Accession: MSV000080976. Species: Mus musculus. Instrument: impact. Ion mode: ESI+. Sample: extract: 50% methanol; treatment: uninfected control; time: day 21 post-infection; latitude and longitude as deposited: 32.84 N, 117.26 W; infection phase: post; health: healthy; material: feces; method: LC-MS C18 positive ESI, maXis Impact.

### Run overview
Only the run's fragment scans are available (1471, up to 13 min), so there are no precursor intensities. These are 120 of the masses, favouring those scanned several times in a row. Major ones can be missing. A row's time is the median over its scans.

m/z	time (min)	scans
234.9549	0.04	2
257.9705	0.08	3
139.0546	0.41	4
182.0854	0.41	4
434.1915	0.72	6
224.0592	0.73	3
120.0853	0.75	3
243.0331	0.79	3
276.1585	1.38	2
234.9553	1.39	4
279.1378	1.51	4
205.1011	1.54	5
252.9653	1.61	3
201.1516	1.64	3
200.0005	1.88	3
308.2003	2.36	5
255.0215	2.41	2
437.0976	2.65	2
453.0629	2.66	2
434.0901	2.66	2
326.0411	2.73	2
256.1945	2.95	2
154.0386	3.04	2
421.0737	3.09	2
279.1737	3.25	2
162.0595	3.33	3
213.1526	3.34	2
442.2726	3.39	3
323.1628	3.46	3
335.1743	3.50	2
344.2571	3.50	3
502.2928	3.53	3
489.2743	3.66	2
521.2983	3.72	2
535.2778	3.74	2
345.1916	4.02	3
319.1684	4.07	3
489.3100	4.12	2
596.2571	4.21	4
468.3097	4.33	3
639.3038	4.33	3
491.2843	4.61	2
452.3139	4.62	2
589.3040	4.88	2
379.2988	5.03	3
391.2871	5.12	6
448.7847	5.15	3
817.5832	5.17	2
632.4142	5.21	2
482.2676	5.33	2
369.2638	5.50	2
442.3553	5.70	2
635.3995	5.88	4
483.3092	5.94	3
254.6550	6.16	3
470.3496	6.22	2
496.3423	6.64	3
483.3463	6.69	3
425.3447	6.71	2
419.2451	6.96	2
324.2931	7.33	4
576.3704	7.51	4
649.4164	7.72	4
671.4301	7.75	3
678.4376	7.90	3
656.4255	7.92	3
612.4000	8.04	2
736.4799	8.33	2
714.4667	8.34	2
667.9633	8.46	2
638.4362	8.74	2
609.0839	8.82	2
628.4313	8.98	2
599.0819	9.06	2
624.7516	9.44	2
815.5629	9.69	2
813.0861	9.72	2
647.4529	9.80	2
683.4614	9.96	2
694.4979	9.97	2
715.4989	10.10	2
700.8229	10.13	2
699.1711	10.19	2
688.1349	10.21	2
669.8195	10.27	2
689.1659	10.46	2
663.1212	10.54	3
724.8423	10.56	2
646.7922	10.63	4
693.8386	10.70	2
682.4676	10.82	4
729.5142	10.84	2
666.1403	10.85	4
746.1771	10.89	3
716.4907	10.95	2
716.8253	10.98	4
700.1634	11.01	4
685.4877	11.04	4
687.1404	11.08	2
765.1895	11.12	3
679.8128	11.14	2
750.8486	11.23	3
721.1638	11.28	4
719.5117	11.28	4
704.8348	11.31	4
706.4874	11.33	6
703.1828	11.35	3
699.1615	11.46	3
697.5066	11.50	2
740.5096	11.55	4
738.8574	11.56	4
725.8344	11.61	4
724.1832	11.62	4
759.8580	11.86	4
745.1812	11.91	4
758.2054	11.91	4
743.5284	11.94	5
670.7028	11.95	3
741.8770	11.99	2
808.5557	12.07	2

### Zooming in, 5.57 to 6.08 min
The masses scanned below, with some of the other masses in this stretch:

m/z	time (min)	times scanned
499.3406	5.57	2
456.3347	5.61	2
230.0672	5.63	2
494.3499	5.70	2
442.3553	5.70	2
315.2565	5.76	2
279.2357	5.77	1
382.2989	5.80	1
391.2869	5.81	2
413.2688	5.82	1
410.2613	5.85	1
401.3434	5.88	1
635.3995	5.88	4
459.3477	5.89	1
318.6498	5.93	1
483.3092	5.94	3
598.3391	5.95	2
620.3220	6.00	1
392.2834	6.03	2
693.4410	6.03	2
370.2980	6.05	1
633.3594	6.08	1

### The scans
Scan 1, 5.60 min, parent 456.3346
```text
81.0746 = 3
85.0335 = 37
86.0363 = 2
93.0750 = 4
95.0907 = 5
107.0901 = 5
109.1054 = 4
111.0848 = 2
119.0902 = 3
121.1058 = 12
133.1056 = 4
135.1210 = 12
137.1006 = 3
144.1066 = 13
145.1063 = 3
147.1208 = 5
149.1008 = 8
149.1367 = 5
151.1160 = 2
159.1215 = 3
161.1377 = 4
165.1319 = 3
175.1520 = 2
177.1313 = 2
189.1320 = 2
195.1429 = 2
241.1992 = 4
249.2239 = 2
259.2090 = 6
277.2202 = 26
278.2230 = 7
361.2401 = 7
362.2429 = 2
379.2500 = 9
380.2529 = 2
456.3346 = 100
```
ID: Tentative composition C25H46NO6+.

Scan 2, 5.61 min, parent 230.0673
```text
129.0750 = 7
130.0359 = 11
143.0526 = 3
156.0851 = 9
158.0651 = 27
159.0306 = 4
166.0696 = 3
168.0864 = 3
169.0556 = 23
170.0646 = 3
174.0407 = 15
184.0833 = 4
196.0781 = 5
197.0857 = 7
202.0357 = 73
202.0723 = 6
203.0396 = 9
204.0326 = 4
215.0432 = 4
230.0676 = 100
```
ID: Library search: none. Candidate ion formulas, none certain: C10H16NOS2+ 0.59. Top candidate: [M+H]+ of C10H15NOS2. Under C10H16NOS2+: assigned ions: 202.0357 C8H12NOS2+, 158.0651 C7H12NOS+. Losses from the precursor: C2H4 to 202.0357.

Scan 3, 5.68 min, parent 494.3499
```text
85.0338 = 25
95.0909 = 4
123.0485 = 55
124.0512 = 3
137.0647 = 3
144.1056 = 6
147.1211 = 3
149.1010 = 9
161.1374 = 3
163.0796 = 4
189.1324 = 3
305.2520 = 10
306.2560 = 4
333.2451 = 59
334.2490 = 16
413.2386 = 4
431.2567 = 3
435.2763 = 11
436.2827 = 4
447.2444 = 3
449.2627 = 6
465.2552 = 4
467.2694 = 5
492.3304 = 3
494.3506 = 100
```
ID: Tentative composition C28H48NO6+. A better scan would help confirm this.

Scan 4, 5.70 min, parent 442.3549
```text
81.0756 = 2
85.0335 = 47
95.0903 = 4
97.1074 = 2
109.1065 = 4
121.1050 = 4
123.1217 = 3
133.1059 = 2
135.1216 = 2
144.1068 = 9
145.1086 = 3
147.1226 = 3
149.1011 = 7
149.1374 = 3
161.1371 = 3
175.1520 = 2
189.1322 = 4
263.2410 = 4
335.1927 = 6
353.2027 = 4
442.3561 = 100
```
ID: Tentative composition C25H48NO5+.

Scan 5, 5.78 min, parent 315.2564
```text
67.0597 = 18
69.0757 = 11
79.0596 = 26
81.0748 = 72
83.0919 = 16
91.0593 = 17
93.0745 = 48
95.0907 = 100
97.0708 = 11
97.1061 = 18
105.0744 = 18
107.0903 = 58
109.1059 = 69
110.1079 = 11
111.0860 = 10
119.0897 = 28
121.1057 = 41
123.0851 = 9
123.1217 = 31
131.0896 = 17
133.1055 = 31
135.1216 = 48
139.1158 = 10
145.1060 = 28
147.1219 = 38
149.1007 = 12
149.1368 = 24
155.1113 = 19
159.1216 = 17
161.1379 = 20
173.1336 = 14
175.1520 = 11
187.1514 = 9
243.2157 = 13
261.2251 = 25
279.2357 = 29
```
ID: Fragment formulas: 279.2357 C18H31O2+, 261.2251 C18H29O+. Ion C18H35O4+, likely [M+H]+ of C18H34O4; structure open. Some main peaks are unassigned, so the spectrum may be mixed.

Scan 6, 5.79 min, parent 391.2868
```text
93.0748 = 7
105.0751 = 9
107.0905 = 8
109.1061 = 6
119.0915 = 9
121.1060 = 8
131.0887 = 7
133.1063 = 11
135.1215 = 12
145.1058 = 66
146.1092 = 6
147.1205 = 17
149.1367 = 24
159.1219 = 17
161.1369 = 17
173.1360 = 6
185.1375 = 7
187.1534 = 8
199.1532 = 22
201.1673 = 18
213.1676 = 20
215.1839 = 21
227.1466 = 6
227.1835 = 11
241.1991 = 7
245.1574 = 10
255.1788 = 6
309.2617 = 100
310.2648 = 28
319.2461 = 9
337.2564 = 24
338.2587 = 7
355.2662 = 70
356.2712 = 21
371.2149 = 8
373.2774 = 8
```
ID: Composition C24H39O4+; not identified further. A better scan would help confirm this. Some main peaks are unassigned, so the spectrum may be mixed.

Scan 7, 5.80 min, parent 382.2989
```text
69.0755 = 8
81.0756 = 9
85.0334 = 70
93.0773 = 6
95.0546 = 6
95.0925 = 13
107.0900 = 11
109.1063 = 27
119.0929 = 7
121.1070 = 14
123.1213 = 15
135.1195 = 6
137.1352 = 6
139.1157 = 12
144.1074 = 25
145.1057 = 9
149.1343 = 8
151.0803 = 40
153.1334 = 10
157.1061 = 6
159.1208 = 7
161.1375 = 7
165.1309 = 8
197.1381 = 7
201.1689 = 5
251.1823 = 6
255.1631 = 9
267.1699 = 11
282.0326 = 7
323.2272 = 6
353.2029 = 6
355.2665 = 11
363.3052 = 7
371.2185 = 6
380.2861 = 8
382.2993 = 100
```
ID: Tentative composition C22H40NO4+. A better scan would help confirm this. Some main peaks are unassigned, so the spectrum may be mixed.

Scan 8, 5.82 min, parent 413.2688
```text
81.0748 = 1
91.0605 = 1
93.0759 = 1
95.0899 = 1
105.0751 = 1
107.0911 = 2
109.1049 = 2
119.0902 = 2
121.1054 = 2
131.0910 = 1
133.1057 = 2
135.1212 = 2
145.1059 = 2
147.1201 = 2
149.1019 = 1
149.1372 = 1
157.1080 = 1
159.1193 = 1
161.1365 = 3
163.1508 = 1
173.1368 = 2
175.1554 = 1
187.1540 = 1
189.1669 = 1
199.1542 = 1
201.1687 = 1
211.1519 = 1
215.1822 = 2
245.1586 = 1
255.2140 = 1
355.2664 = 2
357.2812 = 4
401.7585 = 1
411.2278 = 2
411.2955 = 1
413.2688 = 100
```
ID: Tentative composition C24H38NaO4+.

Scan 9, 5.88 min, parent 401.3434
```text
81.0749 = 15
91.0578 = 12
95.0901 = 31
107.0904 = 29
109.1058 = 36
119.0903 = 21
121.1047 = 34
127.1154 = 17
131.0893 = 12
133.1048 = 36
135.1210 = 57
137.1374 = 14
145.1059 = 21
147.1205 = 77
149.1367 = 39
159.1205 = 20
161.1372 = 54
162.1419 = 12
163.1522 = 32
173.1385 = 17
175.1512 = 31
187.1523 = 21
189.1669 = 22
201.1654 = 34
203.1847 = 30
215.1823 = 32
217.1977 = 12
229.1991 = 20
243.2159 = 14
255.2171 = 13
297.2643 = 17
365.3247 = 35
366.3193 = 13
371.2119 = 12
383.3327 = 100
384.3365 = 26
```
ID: Assigned ions: 383.3327 C27H43O+, 365.3247 C27H41+, 201.1654 C15H21+. Composition C27H45O2+; not identified further. Some main peaks are unassigned, so the spectrum may be mixed.

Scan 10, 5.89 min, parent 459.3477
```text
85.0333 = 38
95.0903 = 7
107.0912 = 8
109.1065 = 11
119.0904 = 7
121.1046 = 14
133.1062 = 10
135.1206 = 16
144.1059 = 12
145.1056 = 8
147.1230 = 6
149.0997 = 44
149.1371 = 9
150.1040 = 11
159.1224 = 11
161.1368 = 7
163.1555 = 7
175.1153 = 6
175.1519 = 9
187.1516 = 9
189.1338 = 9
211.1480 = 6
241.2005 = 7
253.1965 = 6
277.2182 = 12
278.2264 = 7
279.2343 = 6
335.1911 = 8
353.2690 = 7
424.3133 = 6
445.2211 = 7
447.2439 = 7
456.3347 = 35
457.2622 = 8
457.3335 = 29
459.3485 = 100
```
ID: Tentative composition C29H47O4+.

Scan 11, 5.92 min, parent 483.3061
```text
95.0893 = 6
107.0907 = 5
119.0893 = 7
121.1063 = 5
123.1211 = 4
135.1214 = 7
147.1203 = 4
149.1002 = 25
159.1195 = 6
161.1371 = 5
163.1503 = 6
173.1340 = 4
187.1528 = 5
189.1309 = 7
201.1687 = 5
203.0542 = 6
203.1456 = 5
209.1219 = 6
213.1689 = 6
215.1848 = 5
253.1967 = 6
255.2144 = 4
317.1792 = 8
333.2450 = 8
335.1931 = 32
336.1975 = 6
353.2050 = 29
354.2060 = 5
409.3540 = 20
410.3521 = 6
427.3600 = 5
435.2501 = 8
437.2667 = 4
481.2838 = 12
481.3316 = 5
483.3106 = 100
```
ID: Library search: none. No formula scored well. Losses from the precursor: C2H6O to 437.2667.

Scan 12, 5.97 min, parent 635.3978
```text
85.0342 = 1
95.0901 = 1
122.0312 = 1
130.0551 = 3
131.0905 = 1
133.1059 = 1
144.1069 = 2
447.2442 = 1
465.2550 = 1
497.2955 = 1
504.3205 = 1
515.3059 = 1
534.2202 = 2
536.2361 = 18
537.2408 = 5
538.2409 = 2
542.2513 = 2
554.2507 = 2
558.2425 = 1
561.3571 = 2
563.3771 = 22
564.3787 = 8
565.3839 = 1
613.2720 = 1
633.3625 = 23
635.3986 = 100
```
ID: Tentative composition C30H60NaO12+. Another ion of the same compound would help confirm this.

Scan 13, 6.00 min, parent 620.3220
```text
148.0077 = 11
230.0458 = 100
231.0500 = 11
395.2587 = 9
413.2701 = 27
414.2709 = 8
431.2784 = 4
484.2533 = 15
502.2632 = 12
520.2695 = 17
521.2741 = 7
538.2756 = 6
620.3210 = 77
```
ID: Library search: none. Candidate ion formulas, none certain: C29H51NO11P+ 0.16.

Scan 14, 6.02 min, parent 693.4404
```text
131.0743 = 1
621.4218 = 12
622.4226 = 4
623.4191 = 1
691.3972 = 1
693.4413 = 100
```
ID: Ion C33H66NaO13+, likely [M+Na]+ of C33H66O13; structure open. Another ion of the same compound would help confirm this. Estimated probability 0.80.

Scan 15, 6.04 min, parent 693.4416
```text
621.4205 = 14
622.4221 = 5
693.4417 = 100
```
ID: Ion C33H66NaO13+, likely [M+Na]+ of C33H66O13; structure open. Another ion of the same compound would help confirm this. Estimated probability 0.88.

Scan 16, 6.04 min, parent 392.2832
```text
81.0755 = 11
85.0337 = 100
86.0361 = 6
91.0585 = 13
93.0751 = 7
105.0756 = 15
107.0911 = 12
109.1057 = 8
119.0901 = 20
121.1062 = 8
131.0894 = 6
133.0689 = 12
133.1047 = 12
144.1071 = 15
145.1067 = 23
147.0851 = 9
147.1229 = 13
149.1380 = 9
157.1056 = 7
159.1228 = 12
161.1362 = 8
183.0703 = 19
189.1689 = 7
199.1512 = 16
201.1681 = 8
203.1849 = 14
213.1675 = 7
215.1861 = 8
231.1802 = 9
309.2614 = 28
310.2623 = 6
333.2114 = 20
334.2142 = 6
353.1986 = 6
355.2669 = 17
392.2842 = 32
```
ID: Tentative composition C23H38NO4+. A better scan would help confirm this. Some main peaks are unassigned, so the spectrum may be mixed.

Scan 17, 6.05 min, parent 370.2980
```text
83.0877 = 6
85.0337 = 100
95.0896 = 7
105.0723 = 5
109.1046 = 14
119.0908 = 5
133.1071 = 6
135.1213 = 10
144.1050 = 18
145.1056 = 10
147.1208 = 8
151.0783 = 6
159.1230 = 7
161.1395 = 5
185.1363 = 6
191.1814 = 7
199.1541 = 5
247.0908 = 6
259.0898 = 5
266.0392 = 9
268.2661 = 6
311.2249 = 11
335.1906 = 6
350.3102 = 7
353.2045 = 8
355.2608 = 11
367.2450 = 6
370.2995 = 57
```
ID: Assigned ions: 311.2249 C18H31O4+, 268.2661 C17H34NO+, 191.1814 C14H23+. Composition C21H40NO4+; not identified further. Some main peaks are unassigned, so the spectrum may be mixed.

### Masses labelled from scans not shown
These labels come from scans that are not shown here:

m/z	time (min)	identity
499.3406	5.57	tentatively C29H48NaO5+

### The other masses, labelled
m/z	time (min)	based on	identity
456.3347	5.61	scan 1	tentatively C25H46NO6+
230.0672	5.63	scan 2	unlabelled
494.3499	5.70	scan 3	tentatively C28H48NO6+
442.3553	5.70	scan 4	tentatively C25H48NO5+
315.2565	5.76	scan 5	probably C18H34O4 [M+H]+ (the spectrum may be mixed)
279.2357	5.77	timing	probably [M+H-2H2O]+ of the molecule that gives 315.2565 (C18H34O4)
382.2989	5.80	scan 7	tentatively C22H40NO4+ (the spectrum may be mixed)
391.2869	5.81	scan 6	probably C24H39O4+ (the spectrum may be mixed)
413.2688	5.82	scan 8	tentatively C24H38NaO4+
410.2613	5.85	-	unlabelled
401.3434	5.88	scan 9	probably C27H45O2+ (the spectrum may be mixed)
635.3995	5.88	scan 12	tentatively C30H60NaO12+
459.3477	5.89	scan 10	tentatively C29H47O4+
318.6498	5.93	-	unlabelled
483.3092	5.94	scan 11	unlabelled
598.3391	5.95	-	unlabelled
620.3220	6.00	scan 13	unlabelled
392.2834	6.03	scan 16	tentatively C23H38NO4+ (the spectrum may be mixed)
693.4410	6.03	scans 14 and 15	probably C33H66O13 [M+Na]+
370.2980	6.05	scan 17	probably C21H40NO4+ (the spectrum may be mixed)
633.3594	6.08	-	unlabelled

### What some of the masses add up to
- At 5.76 min, 2 masses probably come from one molecule, C18H34O4: 315.2565 [M+H]+ and 279.2357 [M+H-2H2O]+.